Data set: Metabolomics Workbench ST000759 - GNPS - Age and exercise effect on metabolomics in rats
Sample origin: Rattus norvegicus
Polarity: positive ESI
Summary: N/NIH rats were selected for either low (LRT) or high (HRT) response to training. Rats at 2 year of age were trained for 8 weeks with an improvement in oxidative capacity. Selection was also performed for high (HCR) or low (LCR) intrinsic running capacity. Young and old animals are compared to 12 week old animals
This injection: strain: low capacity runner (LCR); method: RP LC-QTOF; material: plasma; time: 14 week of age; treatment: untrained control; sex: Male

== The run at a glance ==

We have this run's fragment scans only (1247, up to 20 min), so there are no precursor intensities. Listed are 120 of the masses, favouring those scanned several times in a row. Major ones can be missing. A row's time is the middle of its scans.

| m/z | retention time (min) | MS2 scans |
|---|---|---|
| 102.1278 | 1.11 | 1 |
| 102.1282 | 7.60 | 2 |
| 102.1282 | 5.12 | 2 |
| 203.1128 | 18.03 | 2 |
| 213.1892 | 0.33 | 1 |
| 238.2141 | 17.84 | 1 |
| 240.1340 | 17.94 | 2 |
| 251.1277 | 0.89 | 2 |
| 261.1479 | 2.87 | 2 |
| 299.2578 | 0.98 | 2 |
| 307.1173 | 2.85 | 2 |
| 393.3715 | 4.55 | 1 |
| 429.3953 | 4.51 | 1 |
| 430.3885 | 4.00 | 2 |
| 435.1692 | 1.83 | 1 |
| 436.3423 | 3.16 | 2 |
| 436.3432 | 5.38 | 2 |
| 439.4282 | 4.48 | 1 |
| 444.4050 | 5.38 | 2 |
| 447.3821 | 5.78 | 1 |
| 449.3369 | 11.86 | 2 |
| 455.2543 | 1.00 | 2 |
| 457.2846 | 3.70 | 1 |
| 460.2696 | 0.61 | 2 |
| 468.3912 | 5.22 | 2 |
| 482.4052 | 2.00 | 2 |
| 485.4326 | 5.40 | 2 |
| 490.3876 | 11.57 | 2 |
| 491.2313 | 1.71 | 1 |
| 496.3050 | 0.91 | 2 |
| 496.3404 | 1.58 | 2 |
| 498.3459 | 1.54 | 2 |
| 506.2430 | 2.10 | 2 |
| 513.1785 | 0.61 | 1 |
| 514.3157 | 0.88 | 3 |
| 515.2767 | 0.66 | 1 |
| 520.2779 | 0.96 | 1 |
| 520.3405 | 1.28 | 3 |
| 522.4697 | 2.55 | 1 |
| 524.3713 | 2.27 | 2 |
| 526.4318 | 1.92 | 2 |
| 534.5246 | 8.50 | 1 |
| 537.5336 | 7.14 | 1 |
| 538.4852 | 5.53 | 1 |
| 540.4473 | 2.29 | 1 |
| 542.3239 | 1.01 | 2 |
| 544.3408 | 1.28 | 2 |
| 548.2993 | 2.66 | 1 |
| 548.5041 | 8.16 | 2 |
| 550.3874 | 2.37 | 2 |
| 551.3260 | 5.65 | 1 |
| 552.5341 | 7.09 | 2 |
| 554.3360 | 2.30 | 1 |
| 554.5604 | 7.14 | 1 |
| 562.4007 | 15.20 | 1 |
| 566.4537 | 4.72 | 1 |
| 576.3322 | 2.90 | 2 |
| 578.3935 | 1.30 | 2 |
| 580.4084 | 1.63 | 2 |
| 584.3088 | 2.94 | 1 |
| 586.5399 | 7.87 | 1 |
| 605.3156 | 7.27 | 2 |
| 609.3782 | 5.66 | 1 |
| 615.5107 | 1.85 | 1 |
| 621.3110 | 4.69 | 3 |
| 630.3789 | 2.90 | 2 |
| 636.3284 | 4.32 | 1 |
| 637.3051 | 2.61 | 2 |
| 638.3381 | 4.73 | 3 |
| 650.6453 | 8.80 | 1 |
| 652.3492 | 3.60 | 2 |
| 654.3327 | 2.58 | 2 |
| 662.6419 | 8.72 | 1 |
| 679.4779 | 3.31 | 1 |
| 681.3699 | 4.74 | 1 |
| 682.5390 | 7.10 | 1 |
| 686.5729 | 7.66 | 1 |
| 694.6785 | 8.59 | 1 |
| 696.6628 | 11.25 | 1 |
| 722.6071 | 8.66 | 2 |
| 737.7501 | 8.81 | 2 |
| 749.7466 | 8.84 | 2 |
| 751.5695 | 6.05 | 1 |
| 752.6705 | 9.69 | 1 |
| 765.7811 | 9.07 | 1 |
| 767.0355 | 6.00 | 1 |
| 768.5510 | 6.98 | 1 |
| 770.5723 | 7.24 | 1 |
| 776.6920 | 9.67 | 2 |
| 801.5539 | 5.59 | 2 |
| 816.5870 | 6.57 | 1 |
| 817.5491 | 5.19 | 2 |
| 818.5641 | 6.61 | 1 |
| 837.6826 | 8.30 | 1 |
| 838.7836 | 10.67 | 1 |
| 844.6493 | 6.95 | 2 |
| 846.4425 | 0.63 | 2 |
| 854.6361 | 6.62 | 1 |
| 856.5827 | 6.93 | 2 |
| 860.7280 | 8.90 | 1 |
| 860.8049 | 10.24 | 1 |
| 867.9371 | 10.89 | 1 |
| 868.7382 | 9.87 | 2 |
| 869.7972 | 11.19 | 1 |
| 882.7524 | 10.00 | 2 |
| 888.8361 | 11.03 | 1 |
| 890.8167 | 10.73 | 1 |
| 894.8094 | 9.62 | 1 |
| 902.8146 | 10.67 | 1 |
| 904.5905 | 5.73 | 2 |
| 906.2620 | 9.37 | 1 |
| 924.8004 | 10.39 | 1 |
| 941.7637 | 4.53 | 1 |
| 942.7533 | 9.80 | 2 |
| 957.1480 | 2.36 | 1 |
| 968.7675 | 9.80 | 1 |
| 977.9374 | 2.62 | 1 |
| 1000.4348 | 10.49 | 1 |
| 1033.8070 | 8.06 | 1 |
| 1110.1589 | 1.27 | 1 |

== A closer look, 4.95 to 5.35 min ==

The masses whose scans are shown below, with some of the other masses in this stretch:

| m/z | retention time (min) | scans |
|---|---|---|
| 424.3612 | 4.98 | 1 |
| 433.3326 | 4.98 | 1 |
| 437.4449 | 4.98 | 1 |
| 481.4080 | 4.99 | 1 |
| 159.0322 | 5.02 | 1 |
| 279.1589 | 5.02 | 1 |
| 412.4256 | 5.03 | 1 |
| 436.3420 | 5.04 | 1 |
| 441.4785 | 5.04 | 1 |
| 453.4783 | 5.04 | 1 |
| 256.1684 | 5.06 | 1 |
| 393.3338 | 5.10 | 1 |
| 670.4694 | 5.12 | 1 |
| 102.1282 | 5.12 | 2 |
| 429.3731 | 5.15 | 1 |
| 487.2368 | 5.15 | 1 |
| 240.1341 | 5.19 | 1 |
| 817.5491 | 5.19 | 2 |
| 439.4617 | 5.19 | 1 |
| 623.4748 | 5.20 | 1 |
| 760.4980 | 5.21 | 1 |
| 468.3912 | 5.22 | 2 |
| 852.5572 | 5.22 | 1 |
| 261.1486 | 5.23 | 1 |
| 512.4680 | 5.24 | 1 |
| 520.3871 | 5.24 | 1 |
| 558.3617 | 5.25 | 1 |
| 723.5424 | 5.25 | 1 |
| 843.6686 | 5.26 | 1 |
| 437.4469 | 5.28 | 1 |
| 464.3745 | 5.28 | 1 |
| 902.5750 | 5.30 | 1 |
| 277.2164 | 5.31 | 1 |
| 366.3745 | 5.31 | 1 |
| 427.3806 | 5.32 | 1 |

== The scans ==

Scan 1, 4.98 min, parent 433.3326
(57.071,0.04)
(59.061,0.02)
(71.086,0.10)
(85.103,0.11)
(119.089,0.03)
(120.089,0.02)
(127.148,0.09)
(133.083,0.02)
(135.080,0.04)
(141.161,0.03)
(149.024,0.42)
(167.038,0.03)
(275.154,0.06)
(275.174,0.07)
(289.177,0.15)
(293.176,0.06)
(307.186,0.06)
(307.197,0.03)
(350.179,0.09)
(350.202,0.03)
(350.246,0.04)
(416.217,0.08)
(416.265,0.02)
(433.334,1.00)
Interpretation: Ion C27H45O4+, likely [M+H]+ of C27H44O4; structure open. Class: Benzene and substituted derivatives. A better scan would help confirm this.
Peak formulas, by exact mass: 433.334 = precursor; 293.176 = C17H25O4+; 149.024 = C8H5O3+; 135.080 = C9H11O+; 127.148 = C9H19+; 71.086 = C5H11+
Chance of each structure for C27H44O4 [M+H]+: 2-O-decyl 1-O-nonyl benzene-1,2-dicarboxylate, CCCCCCCCCCOC(=O)c1ccccc1C(=O)OCCCCCCCCC (0.13); something else (0.87)

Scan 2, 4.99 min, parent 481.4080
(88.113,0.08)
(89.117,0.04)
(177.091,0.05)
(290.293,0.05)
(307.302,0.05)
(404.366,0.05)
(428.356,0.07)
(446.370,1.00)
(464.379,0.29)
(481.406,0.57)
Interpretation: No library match. No confident formula. Mass differences fit H2O + NH3 to 446.370. By mass alone: 88.113 C5H14N+.

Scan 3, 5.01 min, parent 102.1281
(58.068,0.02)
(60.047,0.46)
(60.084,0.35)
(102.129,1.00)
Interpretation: Best ion formula, uncertain: C6H16N+.

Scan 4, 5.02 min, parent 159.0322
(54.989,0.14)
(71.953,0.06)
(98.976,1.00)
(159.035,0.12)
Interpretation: Reads as inorganic or metal-containing ion.

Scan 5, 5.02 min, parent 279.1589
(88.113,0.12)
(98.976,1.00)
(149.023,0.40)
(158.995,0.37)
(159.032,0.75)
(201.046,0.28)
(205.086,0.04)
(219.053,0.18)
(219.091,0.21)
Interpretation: Best ion formula, uncertain: C16H23O4+. Possibly formed in the source. Much of the strong signal is not assigned to this ion.

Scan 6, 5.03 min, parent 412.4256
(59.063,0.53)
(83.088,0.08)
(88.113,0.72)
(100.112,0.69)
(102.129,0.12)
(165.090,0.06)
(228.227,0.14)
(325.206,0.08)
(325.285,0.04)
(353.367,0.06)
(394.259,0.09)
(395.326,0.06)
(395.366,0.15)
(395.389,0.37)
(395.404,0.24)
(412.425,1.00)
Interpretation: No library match. No confident formula. By mass alone: 102.129 C6H16N+, 100.112 C6H14N+, 88.113 C5H14N+.

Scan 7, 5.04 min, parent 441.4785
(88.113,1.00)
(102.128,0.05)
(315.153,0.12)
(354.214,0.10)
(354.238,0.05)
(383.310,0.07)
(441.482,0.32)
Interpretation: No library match. Formula candidates: C28H61N2O+, score 0.19. By mass alone: 88.113 C5H14N+.

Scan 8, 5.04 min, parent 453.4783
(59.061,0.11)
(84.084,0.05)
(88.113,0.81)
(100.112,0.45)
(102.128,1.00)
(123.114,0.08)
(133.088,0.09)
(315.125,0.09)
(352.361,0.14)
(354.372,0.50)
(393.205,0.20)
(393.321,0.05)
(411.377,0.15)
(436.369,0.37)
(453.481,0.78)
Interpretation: Best ion formula, uncertain: C29H61N2O+.
Peak formulas, by exact mass: 453.481 = precursor; 354.372 = C23H48NO+ loss of C6H13N; 102.128 = C6H16N+; 100.112 = C6H14N+; 88.113 = C5H14N+; 59.061 = C2H7N2+

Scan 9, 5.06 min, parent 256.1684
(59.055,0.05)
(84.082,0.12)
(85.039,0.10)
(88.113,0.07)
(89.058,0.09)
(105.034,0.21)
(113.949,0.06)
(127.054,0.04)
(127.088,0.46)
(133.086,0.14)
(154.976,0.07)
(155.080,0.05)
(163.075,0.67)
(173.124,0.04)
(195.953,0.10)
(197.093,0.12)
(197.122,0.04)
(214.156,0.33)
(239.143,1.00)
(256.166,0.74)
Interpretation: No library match. No confident formula. By mass alone: 88.113 C5H14N+, 84.082 C5H10N+.

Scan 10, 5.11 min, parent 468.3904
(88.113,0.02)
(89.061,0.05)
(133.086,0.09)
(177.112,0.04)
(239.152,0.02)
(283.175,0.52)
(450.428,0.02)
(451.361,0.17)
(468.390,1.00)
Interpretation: [M+NH4]+ of C24H50O7; a weak lead is Hexaethylene glycol monododecyl ether, CCCCCCCCCCCCOCCOCCOCCOCCOCCOCCO or something close to it. Class: Organooxygen compounds.
Peak formulas, by exact mass: 468.390 = precursor; 451.361 = C24H51O7+ loss of NH3; 283.175 = C12H27O7+
Chance of each structure for C24H50O7 [M+NH4]+: Hexaethylene glycol monododecyl ether, CCCCCCCCCCCCOCCOCCOCCOCCOCCOCCO (0.27); CCCCCCCCCCC(C)OCCOCCOCCOCCOCCOCCO (in silico) (0.04); CCCCCCCC(CCCC)OCCOCCOCCOCCOCCOCCO (0.03); something else (0.66)

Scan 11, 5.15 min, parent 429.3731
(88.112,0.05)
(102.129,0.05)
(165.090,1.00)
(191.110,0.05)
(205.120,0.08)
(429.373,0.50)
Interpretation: Ion formula C29H49O2+; adduct and structure open. A better scan would help confirm this.
Peak formulas, by exact mass: 429.373 = precursor; 165.090 = C10H13O2+

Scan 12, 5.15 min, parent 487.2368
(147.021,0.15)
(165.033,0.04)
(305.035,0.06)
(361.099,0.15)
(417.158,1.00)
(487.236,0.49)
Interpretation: Ion C24H41O6P2+, likely [M+H]+ of C24H40O6P2; structure open.
Peak formulas, by exact mass: 487.236 = precursor; 417.158 = C19H31O6P2+ loss of C5H10; 361.099 = C15H23O6P2+; 305.035 = C11H15O6P2+; 147.021 = C5H8O3P+
Chance of each structure for C24H40O6P2 [M+H]+: CC(C)(C)COP1OCC2(CO1)COP(Oc1ccc(C(C)(C)C)cc1C(C)(C)C)OC2 (in silico) (0.20); something else (0.80)

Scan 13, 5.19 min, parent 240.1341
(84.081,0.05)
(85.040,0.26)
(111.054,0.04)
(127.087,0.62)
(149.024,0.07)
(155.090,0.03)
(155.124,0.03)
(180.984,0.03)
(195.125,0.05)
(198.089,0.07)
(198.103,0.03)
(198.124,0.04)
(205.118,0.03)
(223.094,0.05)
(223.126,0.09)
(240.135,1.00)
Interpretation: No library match. Formula candidates: C11H18N3O3+, score 0.21. By mass alone: 85.040 C3H5N2O+, 84.081 C5H10N+.

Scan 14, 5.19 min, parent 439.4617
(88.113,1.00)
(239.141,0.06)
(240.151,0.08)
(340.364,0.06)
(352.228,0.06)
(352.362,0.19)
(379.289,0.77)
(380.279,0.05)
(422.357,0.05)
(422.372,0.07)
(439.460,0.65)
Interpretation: Best ion formula, uncertain: C28H59N2O+. A better scan would help confirm this.
Peak formulas, by exact mass: 439.460 = precursor; 88.113 = C5H14N+

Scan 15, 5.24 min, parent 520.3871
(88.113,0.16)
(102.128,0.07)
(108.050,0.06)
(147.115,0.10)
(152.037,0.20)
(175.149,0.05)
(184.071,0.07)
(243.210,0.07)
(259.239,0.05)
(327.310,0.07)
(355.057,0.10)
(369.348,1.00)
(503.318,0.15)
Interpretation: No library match. No confident formula. By mass alone: 102.128 C6H16N+, 88.113 C5H14N+.

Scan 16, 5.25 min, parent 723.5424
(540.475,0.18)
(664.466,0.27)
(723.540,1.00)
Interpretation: Tentatively the lipid SM 34:2;O2 (C39H77N2O6P, [M+Na]+).
Peak formulas, by exact mass: 723.540 = precursor; 664.466 = C36H68NNaO6P+ loss of C3H9N

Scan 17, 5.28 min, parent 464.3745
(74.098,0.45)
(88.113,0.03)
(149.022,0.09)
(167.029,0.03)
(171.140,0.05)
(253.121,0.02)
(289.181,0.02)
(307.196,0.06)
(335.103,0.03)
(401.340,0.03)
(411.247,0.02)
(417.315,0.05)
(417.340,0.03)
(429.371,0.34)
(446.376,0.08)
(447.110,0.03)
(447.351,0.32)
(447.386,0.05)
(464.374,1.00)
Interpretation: Best ion formula, uncertain: C28H50NO4+. A better scan would help confirm this.

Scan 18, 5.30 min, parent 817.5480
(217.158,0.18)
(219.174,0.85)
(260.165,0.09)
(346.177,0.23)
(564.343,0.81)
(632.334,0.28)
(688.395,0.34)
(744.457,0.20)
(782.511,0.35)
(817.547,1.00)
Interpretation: Ion C48H73N4O7+, likely [M+NH4]+ of C48H69N3O7; structure open.
Peak formulas, by exact mass: 817.547 = precursor; 782.511 = C48H68N3O6+ loss of H2O + NH3; 744.457 = C44H62N3O7+ loss of C4H11N; 688.395 = C40H54N3O7+; 632.334 = C36H46N3O7+; 564.343 = C33H46N3O5+; 346.177 = C18H24N3O4+; 260.165 = C16H22NO2+; 219.174 = C15H23O+; 217.158 = C15H21O+
Chance of each structure for C48H69N3O7 [M+NH4]+: CC(C)(C)c1cc(Cn2c(=O)n(Cc3cc(C(C)(C)C)c(O)c(C(C)(C)C)c3)c(=O)n(C(O)c3cc(C(C)(C)C)c(O)c(C(C)(C)C)c3)c2=O)cc(C(C)(C)C)c1O (in silico) (0.12); CC(C)(C)c1cc(Cn2c(=O)n(Cc3cc(C(C)(C)C)c(O)c(C(C)(C)C)c3)c(=O)n(Cc3cc(C(C)(C)C)c(O)c(C(C)(C)CO)c3)c2=O)cc(C(C)(C)C)c1O (in silico) (0.04); something else (0.84)

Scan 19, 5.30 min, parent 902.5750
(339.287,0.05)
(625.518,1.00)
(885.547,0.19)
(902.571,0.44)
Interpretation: Level 3: PI 38:5 | C47H81O13P | [M+NH4]+. Sum composition; the individual chains are not resolved.
Peak formulas, by exact mass: 902.571 = precursor; 885.547 = C47H82O13P+ loss of NH3

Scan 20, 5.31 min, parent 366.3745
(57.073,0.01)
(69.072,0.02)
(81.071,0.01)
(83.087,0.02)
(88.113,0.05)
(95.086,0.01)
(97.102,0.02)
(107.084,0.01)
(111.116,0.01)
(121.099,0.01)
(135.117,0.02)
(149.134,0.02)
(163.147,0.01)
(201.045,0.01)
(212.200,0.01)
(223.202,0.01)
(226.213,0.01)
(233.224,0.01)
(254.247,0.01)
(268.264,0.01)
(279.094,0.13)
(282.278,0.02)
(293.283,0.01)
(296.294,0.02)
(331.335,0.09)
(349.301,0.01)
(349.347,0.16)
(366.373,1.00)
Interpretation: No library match. No confident formula. Mass differences fit NH3 to 349.347. By mass alone: 135.117 C10H15+, 97.102 C7H13+, 95.086 C7H11+, 81.071 C6H9+.

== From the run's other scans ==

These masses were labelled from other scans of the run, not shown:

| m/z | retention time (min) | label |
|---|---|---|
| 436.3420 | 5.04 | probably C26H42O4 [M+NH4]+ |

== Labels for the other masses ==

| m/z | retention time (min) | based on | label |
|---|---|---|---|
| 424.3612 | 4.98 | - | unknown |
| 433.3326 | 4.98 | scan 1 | probably C27H44O4 [M+H]+ |
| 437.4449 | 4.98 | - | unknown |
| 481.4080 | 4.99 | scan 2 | unknown |
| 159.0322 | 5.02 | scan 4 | probably an inorganic or metal-containing ion |
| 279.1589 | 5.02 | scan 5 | tentatively C16H23O4+ (the spectrum may be mixed) |
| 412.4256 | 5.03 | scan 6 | unknown |
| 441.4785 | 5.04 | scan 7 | unknown |
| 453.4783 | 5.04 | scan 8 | tentatively C29H61N2O+ |
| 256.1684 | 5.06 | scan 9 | unknown |
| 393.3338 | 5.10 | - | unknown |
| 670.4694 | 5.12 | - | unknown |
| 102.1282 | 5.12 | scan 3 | tentatively C6H16N+ |
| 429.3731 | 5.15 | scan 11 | probably C29H49O2+ |
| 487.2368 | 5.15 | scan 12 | probably C24H40O6P2 [M+H]+ |
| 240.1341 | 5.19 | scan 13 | unknown |
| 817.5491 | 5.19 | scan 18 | probably C48H69N3O7 [M+NH4]+ |
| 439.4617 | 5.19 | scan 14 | tentatively C28H59N2O+ |
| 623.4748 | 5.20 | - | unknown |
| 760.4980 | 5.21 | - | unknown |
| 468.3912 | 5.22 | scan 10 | tentatively Hexaethylene glycol monododecyl ether or an isomer, C24H50O7 [M+NH4]+, usually a lab contaminant |
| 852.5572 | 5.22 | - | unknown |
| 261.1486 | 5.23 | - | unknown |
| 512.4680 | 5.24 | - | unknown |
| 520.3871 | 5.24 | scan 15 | unknown |
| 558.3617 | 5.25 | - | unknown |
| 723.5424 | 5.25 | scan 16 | tentatively SM 34:2;O2, C39H77N2O6P [M+Na]+ |
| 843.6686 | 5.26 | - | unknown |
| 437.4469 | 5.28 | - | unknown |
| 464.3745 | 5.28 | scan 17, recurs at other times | tentatively C28H50NO4+ (perhaps background, or a peak's tail) |
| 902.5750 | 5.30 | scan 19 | PI 38:5, C47H81O13P [M+NH4]+ |
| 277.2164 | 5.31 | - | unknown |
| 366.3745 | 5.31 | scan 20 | unknown |
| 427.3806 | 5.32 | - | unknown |